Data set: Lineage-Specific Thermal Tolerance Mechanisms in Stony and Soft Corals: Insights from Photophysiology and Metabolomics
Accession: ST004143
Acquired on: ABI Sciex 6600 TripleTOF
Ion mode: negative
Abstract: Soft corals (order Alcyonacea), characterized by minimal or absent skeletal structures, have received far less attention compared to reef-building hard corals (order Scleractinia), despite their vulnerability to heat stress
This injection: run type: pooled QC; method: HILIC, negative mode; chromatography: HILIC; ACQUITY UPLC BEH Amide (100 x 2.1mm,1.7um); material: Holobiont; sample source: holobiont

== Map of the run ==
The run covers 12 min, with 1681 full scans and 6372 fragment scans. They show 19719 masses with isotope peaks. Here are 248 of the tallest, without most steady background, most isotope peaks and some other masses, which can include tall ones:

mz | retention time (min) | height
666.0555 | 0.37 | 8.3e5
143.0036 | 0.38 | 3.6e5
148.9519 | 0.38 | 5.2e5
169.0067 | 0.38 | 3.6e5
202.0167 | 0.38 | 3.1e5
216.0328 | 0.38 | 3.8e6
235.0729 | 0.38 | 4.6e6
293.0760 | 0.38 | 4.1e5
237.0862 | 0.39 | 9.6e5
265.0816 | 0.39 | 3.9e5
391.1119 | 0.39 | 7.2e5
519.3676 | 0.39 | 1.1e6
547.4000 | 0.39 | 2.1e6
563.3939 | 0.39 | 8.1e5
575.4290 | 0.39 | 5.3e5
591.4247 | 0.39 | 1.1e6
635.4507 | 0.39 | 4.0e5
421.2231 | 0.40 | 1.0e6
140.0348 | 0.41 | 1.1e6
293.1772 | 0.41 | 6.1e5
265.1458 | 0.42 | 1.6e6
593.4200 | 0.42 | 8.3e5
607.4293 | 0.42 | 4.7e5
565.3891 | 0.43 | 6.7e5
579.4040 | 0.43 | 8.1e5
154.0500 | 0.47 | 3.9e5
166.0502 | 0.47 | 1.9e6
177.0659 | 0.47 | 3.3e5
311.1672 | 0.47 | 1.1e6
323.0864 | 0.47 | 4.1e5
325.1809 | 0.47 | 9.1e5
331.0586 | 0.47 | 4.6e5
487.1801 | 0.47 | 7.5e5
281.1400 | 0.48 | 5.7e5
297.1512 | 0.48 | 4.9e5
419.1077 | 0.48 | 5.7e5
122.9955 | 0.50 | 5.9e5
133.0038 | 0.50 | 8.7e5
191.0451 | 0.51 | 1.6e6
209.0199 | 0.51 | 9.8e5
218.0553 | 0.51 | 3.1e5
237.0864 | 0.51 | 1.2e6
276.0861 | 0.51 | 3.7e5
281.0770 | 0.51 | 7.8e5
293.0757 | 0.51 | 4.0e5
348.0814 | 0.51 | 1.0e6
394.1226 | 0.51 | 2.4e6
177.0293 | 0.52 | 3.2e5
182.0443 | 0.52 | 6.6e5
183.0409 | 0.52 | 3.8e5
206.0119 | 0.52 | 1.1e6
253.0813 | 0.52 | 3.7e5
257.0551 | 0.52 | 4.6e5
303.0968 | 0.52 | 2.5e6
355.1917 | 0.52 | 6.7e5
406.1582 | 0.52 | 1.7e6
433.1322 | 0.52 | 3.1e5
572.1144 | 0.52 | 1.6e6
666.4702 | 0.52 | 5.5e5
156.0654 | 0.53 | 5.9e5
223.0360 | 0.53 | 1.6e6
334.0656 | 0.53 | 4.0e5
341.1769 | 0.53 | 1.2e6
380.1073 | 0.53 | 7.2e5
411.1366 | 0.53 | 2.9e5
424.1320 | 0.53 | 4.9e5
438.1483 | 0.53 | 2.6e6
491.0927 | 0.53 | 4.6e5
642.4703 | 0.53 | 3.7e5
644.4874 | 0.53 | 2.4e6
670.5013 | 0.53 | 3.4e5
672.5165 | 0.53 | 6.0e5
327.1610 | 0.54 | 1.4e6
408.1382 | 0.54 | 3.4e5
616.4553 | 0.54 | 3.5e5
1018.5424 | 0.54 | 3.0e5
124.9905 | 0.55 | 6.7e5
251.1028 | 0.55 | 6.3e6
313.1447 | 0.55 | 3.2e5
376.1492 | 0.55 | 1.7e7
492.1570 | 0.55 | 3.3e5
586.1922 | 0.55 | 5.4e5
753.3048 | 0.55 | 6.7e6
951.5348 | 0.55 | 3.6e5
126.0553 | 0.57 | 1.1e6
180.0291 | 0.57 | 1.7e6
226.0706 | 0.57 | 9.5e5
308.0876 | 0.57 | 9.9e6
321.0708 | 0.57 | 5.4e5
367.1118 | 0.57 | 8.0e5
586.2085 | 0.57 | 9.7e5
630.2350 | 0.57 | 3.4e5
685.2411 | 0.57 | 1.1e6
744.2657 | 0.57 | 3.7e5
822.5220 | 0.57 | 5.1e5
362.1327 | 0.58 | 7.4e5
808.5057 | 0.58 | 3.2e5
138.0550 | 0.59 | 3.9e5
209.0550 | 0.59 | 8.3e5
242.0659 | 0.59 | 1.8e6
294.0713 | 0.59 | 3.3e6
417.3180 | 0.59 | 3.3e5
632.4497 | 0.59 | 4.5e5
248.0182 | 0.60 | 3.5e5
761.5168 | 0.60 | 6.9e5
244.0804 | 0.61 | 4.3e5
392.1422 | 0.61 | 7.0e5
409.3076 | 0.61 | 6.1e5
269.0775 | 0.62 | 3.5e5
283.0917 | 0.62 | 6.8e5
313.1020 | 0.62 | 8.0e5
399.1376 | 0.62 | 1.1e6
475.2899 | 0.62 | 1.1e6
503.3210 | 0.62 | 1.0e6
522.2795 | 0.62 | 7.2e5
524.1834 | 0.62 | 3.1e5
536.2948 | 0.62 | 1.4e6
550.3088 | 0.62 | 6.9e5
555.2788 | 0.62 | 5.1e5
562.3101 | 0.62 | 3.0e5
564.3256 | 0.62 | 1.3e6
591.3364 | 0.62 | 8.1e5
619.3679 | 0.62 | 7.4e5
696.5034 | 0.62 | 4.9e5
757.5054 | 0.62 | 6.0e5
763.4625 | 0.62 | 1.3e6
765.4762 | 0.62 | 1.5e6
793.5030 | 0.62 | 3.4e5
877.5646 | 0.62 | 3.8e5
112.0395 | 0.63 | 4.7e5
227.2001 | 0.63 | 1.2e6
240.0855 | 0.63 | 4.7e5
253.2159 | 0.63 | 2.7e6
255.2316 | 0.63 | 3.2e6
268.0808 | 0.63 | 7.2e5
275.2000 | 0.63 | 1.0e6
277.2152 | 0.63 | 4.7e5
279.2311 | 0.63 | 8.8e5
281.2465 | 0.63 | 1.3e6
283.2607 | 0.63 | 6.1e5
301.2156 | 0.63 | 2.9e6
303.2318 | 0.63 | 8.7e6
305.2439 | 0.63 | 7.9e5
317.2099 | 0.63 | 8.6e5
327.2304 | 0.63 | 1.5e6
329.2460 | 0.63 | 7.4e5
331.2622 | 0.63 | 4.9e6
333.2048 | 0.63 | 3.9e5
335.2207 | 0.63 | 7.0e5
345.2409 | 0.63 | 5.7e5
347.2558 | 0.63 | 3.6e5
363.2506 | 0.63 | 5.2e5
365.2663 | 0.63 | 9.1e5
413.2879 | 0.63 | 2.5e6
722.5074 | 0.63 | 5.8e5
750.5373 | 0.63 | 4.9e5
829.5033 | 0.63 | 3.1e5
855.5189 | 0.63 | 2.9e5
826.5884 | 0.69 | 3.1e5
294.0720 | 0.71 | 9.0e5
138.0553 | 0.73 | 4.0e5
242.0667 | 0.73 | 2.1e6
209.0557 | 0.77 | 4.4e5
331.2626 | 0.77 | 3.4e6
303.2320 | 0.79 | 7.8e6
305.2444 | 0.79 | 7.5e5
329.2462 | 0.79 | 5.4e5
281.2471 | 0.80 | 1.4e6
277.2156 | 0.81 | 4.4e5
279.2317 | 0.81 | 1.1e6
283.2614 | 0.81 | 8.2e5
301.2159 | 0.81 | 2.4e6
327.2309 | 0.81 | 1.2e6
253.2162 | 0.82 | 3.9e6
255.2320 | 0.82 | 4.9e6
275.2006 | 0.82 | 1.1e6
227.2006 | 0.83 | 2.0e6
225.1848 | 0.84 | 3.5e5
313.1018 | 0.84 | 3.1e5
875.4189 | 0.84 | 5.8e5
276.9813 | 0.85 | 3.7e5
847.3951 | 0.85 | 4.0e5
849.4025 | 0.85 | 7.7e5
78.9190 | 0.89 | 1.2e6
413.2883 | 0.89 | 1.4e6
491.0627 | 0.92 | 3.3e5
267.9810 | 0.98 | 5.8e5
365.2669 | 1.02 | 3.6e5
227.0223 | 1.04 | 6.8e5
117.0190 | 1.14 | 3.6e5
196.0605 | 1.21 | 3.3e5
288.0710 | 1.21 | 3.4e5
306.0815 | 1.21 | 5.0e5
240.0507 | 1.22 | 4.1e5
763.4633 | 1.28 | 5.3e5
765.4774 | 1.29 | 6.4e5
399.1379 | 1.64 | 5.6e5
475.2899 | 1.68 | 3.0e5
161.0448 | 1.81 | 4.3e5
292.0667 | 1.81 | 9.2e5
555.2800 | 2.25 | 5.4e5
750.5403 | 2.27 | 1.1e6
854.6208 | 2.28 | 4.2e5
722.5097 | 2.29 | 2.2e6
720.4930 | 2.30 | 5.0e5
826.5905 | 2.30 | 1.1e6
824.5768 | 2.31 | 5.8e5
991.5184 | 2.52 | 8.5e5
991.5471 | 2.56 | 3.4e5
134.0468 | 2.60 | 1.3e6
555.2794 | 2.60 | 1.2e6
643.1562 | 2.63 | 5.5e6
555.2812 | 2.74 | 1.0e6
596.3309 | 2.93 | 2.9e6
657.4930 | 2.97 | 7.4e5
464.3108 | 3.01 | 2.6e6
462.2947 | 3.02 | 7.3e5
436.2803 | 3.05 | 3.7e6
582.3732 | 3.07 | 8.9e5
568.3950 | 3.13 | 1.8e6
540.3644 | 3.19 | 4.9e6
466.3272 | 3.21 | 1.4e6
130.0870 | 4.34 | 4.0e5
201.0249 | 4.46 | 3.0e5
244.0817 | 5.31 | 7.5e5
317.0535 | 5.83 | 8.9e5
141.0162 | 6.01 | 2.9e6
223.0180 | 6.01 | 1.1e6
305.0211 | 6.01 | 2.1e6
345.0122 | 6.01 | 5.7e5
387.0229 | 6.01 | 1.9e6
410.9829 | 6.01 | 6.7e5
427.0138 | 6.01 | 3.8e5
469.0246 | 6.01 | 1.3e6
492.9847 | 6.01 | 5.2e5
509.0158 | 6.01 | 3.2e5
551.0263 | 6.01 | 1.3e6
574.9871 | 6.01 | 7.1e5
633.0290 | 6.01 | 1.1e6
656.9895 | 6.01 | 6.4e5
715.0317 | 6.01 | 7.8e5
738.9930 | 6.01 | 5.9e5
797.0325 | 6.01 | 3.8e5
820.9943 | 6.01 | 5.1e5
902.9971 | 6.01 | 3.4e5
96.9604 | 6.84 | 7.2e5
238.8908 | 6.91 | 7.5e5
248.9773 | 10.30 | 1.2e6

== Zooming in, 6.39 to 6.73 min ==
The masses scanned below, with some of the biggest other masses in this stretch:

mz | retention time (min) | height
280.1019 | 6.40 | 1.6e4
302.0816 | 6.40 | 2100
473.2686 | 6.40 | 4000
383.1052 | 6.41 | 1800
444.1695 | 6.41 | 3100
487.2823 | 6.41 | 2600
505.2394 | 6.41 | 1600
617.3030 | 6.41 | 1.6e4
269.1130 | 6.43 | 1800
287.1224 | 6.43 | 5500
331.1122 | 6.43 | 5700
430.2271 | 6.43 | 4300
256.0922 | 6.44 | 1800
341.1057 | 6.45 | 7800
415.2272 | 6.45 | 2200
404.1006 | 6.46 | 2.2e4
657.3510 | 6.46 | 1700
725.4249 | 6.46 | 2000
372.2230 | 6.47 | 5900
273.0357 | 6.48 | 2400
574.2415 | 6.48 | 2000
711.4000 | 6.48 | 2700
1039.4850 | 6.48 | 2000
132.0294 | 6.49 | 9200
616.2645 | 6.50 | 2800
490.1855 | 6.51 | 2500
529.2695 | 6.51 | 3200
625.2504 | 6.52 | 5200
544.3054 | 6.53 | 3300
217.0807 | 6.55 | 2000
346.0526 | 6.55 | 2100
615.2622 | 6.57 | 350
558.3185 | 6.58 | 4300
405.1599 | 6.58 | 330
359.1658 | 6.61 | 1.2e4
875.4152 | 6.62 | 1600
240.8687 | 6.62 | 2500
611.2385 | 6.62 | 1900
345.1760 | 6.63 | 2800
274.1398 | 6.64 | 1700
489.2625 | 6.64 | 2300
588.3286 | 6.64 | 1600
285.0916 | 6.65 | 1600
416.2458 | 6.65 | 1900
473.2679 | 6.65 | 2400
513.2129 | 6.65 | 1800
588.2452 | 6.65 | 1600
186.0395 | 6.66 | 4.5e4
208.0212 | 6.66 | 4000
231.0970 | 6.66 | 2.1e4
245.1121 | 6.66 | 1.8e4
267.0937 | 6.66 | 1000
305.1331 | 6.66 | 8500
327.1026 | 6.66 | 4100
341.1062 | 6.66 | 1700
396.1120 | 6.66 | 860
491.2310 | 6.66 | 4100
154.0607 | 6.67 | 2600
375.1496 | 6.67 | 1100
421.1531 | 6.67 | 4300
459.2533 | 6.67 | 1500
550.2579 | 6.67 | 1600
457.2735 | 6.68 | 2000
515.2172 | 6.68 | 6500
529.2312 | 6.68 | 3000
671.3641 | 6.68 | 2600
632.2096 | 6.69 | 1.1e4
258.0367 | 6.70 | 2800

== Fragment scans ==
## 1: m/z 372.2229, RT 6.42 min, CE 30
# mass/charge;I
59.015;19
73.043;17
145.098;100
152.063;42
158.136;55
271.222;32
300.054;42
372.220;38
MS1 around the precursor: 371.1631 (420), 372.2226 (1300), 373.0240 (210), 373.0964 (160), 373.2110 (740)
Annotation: Likely formula C16H31N5O5 ([M-H]-, ion C16H30N5O5-). Confidence 0.93. Likely class: Polypeptides. This scan alone may not settle the call.
Assigned peaks: 145.098 C6H13N2O2- | 59.015 C2H3O2-
Possible structures for C16H31N5O5 [M-H]- (probability): 14% CC(NC(=O)C(N)C(C)C)C(=O)NCC(=O)NC(CCCCN)C(=O)O (in silico) | 86% something else

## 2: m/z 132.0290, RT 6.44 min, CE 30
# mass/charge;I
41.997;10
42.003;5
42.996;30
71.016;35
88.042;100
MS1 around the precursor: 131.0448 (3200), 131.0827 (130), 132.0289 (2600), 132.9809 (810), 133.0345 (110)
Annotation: [M-H]- of C4H7NO4; a weak lead is Aspartic acid, NC(CC(=O)O)C(=O)O or something close to it. Confidence 0.53.
Assigned peaks: 88.042 C3H6NO2- (loss of CO2) | 41.997 CNO- (loss of C3H6O3)
Possible structures for C4H7NO4 [M-H]- (probability): 49% Aspartic acid, NC(CC(=O)O)C(=O)O | 51% something else

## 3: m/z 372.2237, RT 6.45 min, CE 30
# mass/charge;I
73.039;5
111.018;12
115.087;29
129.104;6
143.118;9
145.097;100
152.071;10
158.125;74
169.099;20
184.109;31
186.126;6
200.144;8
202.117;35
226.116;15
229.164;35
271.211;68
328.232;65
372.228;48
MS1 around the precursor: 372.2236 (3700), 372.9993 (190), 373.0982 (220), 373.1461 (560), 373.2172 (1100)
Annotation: Mass differences fit CO2 to 328.232. Fragments with one fitting formula: 145.097 C6H13N2O2-, 115.087 C5H11N2O-, 111.018 C4H3N2O2-, 73.039 C2H5N2O-. Formula: undetermined. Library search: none.

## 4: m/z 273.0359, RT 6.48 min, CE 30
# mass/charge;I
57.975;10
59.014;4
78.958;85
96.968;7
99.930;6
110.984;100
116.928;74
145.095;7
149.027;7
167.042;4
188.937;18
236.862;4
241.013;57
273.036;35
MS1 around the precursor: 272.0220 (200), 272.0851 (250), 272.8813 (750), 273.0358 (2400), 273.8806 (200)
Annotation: Likely formula C7H15O9P ([M-H]-, ion C7H14O9P-). Confidence 0.98.
Assigned peaks: 273.036 C7H14O9P- precursor | 241.013 C6H10O8P- (loss of CH4O) | 110.984 CH4O4P- (loss of C6H10O5) | 96.968 H2O4P- (loss of C7H12O5) | 78.958 O3P- (loss of C7H14O6) | 59.014 C2H3O2-
Possible structures for C7H15O9P [M-H]- (probability): 39% COP(=O)(O)OC1C(O)C(O)C(O)C(O)C1O | 19% COP(=O)(O)OC1OC(CO)C(O)C(O)C1O | 4% COP(=O)(O)OCC1OC(O)C(O)C(O)C1O | 38% something else

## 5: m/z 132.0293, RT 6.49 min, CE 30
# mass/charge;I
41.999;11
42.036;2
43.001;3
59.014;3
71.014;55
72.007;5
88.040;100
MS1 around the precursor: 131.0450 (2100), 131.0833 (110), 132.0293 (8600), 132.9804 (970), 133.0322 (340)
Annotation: Best structure, with high confidence: Aspartic acid, NC(CC(=O)O)C(=O)O (C4H7NO4, [M-H]-). Confidence 0.92. Likely class: Carboxylic acids and derivatives.
Assigned peaks: 88.040 C3H6NO2- (loss of CO2) | 72.007 C2H2NO2- (loss of C2H4O2) | 71.014 C3H3O2- (loss of CH3NO2) | 41.999 CNO- (loss of C3H6O3)
Possible structures for C4H7NO4 [M-H]- (probability): 92% Aspartic acid, NC(CC(=O)O)C(=O)O | 8% something else

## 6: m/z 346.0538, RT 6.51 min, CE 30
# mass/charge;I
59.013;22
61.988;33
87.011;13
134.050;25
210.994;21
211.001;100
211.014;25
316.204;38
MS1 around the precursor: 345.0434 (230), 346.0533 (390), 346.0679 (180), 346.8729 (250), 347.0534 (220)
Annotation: Best ion formula, uncertain: C10H13N5O7P-. Confidence 0.75.
Assigned peaks: 59.013 C2H3O2-

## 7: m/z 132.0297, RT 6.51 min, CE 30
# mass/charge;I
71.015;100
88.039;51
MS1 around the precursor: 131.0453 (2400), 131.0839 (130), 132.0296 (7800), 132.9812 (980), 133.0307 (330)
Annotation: Likely formula C4H7NO4 ([M-H]-, ion C4H6NO4-). This scan alone may not settle the call. Confidence 0.88.
Assigned peaks: 88.039 C3H6NO2- (loss of CO2) | 71.015 C3H3O2- (loss of CH3NO2)
Possible structures for C4H7NO4 [M-H]- (probability): 39% Aspartic acid, NC(CC(=O)O)C(=O)O | 7% Iminodiacetic acid, O=C(O)CNCC(=O)O | 54% something else

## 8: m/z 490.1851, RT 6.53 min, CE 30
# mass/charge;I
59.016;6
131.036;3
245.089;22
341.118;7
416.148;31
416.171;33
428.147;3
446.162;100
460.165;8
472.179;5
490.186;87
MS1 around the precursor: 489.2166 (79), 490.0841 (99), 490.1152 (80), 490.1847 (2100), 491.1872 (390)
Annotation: Formula candidates: C20H32N3O9S- 0.18. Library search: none.

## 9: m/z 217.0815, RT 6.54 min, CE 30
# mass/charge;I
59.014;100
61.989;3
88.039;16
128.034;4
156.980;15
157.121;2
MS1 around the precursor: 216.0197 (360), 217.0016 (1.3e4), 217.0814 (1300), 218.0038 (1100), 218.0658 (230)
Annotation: Best ion formula, uncertain: C8H13N2O5-. Confidence 0.51. The spectrum may be mixed.
Assigned peaks: 128.034 C5H6NO3- (loss of C3H7NO2) | 88.039 C3H6NO2- (loss of C5H7NO3) | 59.014 C2H3O2- (loss of C6H10N2O3)
Possible structures for C8H14N2O5 [M-H]- (probability): 13% CC(=O)OCC(NC(=O)C(C)N)C(=O)O (in silico) | 87% something else

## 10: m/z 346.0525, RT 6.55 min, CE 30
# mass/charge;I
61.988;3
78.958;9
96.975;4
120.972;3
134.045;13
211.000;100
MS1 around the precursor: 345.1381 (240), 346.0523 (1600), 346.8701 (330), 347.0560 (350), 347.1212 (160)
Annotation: Composition C10H13N5O7P-; not identified further.

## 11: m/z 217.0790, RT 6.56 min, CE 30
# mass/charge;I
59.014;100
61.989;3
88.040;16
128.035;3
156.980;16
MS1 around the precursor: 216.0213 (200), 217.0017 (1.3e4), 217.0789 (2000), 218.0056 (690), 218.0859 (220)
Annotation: Fragments with one fitting formula: 88.040 C3H6NO2-, 59.014 C2H3O2-. Formula: undetermined. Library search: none. The spectrum may be mixed.

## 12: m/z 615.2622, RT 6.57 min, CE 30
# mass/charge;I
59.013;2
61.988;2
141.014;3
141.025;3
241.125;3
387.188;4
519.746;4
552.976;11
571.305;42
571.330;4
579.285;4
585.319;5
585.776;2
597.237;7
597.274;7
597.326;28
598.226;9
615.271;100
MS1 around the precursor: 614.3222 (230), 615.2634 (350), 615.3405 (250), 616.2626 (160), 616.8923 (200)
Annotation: Fragments with one fitting formula: 59.013 C2H3O2-. Formula: undetermined. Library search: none. The spectrum may be mixed.

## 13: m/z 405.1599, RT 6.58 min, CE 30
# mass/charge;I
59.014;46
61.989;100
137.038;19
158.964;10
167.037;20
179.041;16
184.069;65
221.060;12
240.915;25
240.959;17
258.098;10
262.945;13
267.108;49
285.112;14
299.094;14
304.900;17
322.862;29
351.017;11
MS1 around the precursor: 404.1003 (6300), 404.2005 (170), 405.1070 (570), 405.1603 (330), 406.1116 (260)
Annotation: Fragments with one fitting formula: 59.014 C2H3O2-. Formula candidates: C19H25N4O4S- 0.12. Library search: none. The spectrum may be mixed.

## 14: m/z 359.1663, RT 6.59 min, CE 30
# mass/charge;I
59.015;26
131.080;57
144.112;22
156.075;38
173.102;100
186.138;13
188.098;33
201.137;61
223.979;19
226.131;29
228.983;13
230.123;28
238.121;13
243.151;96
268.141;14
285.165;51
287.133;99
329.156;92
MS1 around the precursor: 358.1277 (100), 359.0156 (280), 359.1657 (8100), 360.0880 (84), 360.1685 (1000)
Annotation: Likely formula C13H24N6O6 ([M-H]-, ion C13H23N6O6-). This scan alone may not settle the call. Confidence 0.92.
Assigned peaks: 329.156 C12H21N6O5- (loss of CH2O) | 287.133 C11H19N4O5- (loss of C2H4N2O) | 268.141 C11H18N5O3- (loss of C2H5NO3) | 238.121 C11H16N3O3- (loss of C2H7N3O3) | 230.123 C8H16N5O3- (loss of C5H7NO3) | 173.102 C6H13N4O2- (loss of C7H10N2O4) | 59.015 C2H3O2-

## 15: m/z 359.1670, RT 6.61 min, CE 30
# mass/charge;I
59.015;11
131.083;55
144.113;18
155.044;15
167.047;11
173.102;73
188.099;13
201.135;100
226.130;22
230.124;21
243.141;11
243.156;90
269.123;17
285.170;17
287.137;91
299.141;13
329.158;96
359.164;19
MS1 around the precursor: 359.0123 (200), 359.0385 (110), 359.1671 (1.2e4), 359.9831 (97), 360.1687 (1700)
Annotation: Likely formula C13H24N6O6 ([M-H]-, ion C13H23N6O6-). This scan alone may not settle the call. Confidence 0.92.
Assigned peaks: 359.164 C13H23N6O6- precursor | 329.158 C12H21N6O5- (loss of CH2O) | 287.137 C11H19N4O5- (loss of C2H4N2O) | 285.170 C11H21N6O3- (loss of C2H2O3) | 243.156 C9H19N6O2- (loss of C4H4O4) | 230.124 C8H16N5O3- (loss of C5H7NO3) | 201.135 C8H17N4O2- (loss of C5H6N2O4) | 173.102 C6H13N4O2- (loss of C7H10N2O4) | 167.047 C7H7N2O3- (loss of C6H16N4O3) | 144.113 C6H14N3O- | 131.083 C5H11N2O2- | 59.015 C2H3O2-

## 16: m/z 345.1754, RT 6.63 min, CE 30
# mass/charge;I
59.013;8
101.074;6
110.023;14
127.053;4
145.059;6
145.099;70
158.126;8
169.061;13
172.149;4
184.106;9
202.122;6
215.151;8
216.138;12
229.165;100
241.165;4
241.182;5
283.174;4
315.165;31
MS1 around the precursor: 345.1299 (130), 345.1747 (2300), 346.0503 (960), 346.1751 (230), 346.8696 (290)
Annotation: Likely formula C14H26N4O6 ([M-H]-, ion C14H25N4O6-). Confidence 0.96.
Assigned peaks: 315.165 C13H23N4O5- (loss of CH2O) | 229.165 C10H21N4O2- (loss of C4H4O4) | 215.151 C9H19N4O2- (loss of C5H6O4) | 169.061 C7H9N2O3- (loss of C7H16N2O3) | 145.099 C6H13N2O2- | 127.053 C10H7- | 101.074 C4H9N2O- | 59.013 C2H3O2-
Possible structures for C14H26N4O6 [M-H]- (probability): 14% CC(=O)NC(C)C(=O)NC(CO)C(=O)NC(CCCCN)C(=O)O (in silico) | 86% something else

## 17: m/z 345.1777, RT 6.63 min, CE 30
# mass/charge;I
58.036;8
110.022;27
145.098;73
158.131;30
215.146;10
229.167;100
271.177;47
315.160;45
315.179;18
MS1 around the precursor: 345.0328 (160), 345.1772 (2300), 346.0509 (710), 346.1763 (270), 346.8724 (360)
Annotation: Likely formula C14H26N4O6 ([M-H]-, ion C14H25N4O6-). Confidence 0.96.
Assigned peaks: 271.177 C12H23N4O3- (loss of C2H2O3) | 229.167 C10H21N4O2- (loss of C4H4O4) | 145.098 C6H13N2O2-
Possible structures for C14H26N4O6 [M-H]- (probability): 14% CC(=O)NC(C)C(=O)NC(CO)C(=O)NC(CCCCN)C(=O)O (in silico) | 86% something else

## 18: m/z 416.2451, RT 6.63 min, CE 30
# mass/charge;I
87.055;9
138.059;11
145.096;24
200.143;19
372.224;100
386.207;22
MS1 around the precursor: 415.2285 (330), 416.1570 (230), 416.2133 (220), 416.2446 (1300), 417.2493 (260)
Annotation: Fragments with one fitting formula: 145.096 C6H13N2O2-, 87.055 C3H7N2O-. Formula: undetermined. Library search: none.

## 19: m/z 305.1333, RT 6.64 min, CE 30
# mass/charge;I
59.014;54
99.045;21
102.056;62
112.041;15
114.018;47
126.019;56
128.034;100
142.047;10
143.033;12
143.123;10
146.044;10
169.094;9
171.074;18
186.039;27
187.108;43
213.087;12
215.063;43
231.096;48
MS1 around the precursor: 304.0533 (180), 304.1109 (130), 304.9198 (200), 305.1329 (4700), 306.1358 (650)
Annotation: Best ion formula, uncertain: C12H21N2O7-. Another ion of the same compound would help confirm this. Confidence 0.72.
Assigned peaks: 231.096 C9H15N2O5- (loss of C3H6O2) | 213.087 C9H13N2O4- (loss of C3H8O3) | 187.108 C8H15N2O3- (loss of C4H6O4) | 186.039 C7H8NO5- (loss of C5H13NO2) | 143.033 C6H7O4- (loss of C6H14N2O3) | 128.034 C5H6NO3- (loss of C7H15NO4) | 126.019 C5H4NO3- (loss of C7H17NO4) | 114.018 C4H4NO3- (loss of C8H17NO4) | 112.041 C5H6NO2- (loss of C7H15NO5) | 102.056 C4H8NO2- | 99.045 C5H7O2- | 59.014 C2H3O2-

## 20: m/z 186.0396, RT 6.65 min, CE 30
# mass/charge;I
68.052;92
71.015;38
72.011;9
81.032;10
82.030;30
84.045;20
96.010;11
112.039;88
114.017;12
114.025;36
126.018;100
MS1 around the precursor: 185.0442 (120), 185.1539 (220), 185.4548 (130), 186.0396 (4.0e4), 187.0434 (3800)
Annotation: Best ion formula, uncertain: C7H8NO5-. Confidence 0.74.
Assigned peaks: 126.018 C5H4NO3- (loss of C2H4O2) | 112.039 C5H6NO2- (loss of C2H2O3) | 96.010 C4H2NO2- (loss of C3H6O3) | 84.045 C4H6NO- (loss of C3H2O4) | 82.030 C4H4NO- (loss of C3H4O4) | 72.011 C2H2NO2- (loss of C5H6O3) | 71.015 C3H3O2- (loss of C4H5NO3) | 68.052 C4H6N- (loss of C3H2O5)

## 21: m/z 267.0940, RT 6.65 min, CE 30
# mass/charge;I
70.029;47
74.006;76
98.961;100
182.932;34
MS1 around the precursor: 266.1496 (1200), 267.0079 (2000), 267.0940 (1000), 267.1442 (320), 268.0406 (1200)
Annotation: Comes out with scan 19, and together they fit one molecule, C10H18N2O5, as [M+CH3COO]- there and [M+Na-2H]- here. That would make the ion C10H16N2NaO5-.

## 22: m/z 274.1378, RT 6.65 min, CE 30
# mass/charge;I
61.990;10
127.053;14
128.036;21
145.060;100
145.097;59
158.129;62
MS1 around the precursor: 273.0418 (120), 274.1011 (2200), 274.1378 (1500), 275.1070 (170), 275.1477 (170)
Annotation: Mass differences fit C5H7NO3 to 145.097. Fragments with one fitting formula: 145.097 C6H13N2O2-, 145.060 C5H9N2O3-. Formula candidates: C11H20N3O5- 0.14. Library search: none. The spectrum may be mixed.

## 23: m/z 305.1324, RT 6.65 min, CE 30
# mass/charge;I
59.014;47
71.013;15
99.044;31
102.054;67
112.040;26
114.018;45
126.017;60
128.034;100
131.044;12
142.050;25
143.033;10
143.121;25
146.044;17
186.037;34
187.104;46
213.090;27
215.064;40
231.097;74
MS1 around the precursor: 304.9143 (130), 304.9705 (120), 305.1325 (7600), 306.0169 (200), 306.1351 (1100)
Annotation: Best ion formula, uncertain: C12H21N2O7-. Another ion of the same compound would help confirm this. Confidence 0.69.
Assigned peaks: 231.097 C9H15N2O5- (loss of C3H6O2) | 213.090 C9H13N2O4- (loss of C3H8O3) | 143.033 C6H7O4- (loss of C6H14N2O3) | 142.050 C6H8NO3- (loss of C6H13NO4) | 128.034 C5H6NO3- (loss of C7H15NO4) | 114.018 C4H4NO3- (loss of C8H17NO4) | 112.040 C5H6NO2- (loss of C7H15NO5) | 99.044 C5H7O2- | 71.013 C3H3O2- | 59.014 C2H3O2-

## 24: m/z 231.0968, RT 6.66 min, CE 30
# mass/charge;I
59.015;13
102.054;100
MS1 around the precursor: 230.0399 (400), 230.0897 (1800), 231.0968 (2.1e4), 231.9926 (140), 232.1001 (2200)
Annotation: Best ion formula, uncertain: C9H15N2O5-. This scan alone may not settle the call. Confidence 0.70.
Assigned peaks: 102.054 C4H8NO2- (loss of C5H7NO3) | 59.015 C2H3O2- (loss of C7H12N2O3)
Possible structures for C9H16N2O5 [M-H]- (probability): 33% gamma-Glutamyl-2-aminobutyric acid, CCC(NC(=O)CCC(N)C(=O)O)C(=O)O | 4% gamma-Glutamyl-GABA, NC(CCC(=O)NCCCC(=O)O)C(=O)O | 63% something else

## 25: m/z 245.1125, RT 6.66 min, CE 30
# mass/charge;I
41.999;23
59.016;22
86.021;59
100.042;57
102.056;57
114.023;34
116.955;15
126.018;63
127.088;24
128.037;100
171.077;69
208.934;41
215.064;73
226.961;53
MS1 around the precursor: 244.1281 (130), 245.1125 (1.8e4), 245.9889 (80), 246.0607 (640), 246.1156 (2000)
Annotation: Comes out with scan 19, and the two masses fit one molecule, C10H18N2O5, as [M+CH3COO]- there and [M-H]- here. That would make the ion C10H17N2O5-.
Assigned peaks: 171.077 C7H11N2O3- (loss of C3H6O2) | 127.088 C6H11N2O- (loss of C4H6O4) | 126.018 C5H4NO3- (loss of C5H13NO2) | 102.056 C4H8NO2- (loss of C6H9NO3) | 100.042 C4H6NO2- (loss of C6H11NO3) | 41.999 CNO-

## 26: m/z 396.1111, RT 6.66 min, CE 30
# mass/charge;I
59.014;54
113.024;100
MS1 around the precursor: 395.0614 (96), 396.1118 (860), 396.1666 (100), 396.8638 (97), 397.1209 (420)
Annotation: Likely formula C14H23NO12 ([M-H]-, ion C14H22NO12-). This scan alone may not settle the call. Confidence 0.84.
Assigned peaks: 113.024 C5H5O3- | 59.014 C2H3O2-
Possible structures for C14H23NO12 [M-H]- (probability): 31% beta-GlcpA-(1->3)-GalpNAc, CC(=O)NC1C(O)OC(CO)C(O)C1OC1OC(C(=O)O)C(O)C(O)C1O | 5% CC(=O)NC(C=O)C(OC1OC(C(=O)O)C(O)C(O)C1O)C(O)C(O)CO | 64% something else

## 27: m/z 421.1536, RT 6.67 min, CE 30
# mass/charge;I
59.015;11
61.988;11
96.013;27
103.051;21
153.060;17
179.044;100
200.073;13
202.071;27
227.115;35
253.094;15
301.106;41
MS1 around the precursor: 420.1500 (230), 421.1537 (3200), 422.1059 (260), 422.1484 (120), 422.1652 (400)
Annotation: Fragments with one fitting formula: 59.015 C2H3O2-. Formula candidates: C19H25N4O5S- 0.21. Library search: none.

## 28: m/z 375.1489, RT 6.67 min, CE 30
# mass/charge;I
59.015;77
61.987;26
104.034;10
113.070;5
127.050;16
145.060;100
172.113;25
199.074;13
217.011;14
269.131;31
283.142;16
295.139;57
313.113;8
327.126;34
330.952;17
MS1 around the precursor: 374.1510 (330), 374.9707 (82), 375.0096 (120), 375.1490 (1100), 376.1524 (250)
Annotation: Fragments with one fitting formula: 145.060 C5H9N2O3-, 104.034 C3H6NO3-, 59.015 C2H3O2-. Formula candidates: C18H23N4O3S- 0.40. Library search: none.

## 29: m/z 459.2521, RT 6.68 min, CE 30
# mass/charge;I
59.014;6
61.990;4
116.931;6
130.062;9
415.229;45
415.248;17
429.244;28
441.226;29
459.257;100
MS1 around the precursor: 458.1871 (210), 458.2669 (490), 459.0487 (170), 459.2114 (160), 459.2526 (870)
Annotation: Mass differences fit CH2O to 429.244. Fragments with one fitting formula: 59.014 C2H3O2-. Formula: undetermined. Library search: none.

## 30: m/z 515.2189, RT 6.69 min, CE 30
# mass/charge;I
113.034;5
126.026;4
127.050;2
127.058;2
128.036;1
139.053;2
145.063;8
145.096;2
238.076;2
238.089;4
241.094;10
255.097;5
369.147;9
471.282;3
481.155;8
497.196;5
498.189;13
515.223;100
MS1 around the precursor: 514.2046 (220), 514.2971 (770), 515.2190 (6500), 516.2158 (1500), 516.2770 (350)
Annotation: Mass differences fit NH3 to 498.189. Formula candidates: C27H35N2O6S- 0.27; C22H35N4O8S- 0.17. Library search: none.

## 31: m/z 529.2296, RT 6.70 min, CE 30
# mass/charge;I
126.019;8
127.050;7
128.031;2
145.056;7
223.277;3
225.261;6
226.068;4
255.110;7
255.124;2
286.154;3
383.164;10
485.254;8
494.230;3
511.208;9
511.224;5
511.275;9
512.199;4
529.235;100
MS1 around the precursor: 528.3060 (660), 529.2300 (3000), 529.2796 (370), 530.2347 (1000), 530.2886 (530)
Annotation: Best ion formula, uncertain: C20H33N8O9-. This scan alone may not settle the call. Confidence 0.72.
Assigned peaks: 529.235 C20H33N8O9- precursor | 511.224 C20H31N8O8- (loss of H2O) | 126.019 C5H4NO3-

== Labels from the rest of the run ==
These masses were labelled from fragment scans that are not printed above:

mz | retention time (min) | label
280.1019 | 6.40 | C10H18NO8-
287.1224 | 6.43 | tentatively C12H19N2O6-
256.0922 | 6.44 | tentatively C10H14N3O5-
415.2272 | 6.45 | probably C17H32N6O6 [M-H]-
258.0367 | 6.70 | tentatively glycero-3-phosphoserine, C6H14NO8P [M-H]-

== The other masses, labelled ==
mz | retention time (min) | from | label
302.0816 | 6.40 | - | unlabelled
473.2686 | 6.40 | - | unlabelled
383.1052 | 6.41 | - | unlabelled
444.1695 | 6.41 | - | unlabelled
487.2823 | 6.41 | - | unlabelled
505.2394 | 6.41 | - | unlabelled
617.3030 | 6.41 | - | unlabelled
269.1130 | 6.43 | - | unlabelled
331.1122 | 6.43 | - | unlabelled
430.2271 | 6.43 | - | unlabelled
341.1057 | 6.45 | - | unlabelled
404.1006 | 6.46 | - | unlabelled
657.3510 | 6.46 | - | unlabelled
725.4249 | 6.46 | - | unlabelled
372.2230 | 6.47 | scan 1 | probably C16H31N5O5 [M-H]-
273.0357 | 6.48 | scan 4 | probably C7H15O9P [M-H]-
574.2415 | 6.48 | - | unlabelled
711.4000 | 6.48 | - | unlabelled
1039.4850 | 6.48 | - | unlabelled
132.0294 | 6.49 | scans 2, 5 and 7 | Aspartic acid, C4H7NO4 [M-H]-
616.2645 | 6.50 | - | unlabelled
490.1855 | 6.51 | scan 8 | unlabelled
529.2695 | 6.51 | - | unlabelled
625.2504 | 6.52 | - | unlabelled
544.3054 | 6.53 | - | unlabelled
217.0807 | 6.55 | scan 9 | tentatively C8H13N2O5- (the spectrum may be mixed)
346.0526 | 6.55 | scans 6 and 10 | tentatively C10H13N5O7P-
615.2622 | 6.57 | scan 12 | unlabelled
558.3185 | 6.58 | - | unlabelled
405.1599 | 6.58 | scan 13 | unlabelled
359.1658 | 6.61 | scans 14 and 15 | probably C13H24N6O6 [M-H]-
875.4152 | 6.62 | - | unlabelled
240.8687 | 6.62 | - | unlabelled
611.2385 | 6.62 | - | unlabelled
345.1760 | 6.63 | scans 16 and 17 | probably C14H26N4O6 [M-H]-
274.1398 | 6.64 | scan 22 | unlabelled
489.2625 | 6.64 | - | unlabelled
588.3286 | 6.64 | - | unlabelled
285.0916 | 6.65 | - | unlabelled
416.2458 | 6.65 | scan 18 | unlabelled
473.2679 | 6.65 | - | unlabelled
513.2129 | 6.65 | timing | probably [2M+Na-2H]- of the molecule that gives 305.1331 (tentatively C10H18N2O5)
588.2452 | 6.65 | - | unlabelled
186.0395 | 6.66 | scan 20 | tentatively C7H8NO5-
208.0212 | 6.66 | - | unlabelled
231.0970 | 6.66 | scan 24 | tentatively C9H15N2O5-, which with 245.1121 and 267.0937 fits [M+HCOO]- of C8H14N2O3
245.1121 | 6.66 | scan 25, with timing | probably [M+CH3COO]- of the molecule that gives 231.0970 (tentatively C8H14N2O3)
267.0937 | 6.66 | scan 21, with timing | probably [M-H+CH3COONa]- of the molecule that gives 231.0970 (tentatively C8H14N2O3)
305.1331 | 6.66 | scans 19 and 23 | tentatively C12H21N2O7-, which with 491.2310 and 513.2129 fits [M+CH3COO]- of C10H18N2O5
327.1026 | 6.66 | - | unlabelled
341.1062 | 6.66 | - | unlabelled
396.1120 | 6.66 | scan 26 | probably C14H23NO12 [M-H]-
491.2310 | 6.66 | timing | probably [2M-H]- of the molecule that gives 305.1331 (tentatively C10H18N2O5)
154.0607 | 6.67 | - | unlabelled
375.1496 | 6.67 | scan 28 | unlabelled
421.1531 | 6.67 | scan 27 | unlabelled
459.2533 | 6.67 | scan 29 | unlabelled
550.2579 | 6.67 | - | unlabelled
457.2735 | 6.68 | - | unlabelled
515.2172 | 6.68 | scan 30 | unlabelled
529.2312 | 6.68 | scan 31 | tentatively C20H33N8O9-
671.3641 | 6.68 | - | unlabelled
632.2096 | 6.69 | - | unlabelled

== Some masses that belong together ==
- At 6.66 min, 3 masses probably come from one molecule, C8H14N2O3: 231.0970 [M+HCOO]-, 245.1121 [M+CH3COO]- and 267.0937 [M-H+CH3COONa]-.
- At 6.66 min, 3 masses probably come from one molecule, C10H18N2O5: 305.1331 [M+CH3COO]-, 491.2310 [2M-H]- and 513.2129 [2M+Na-2H]-.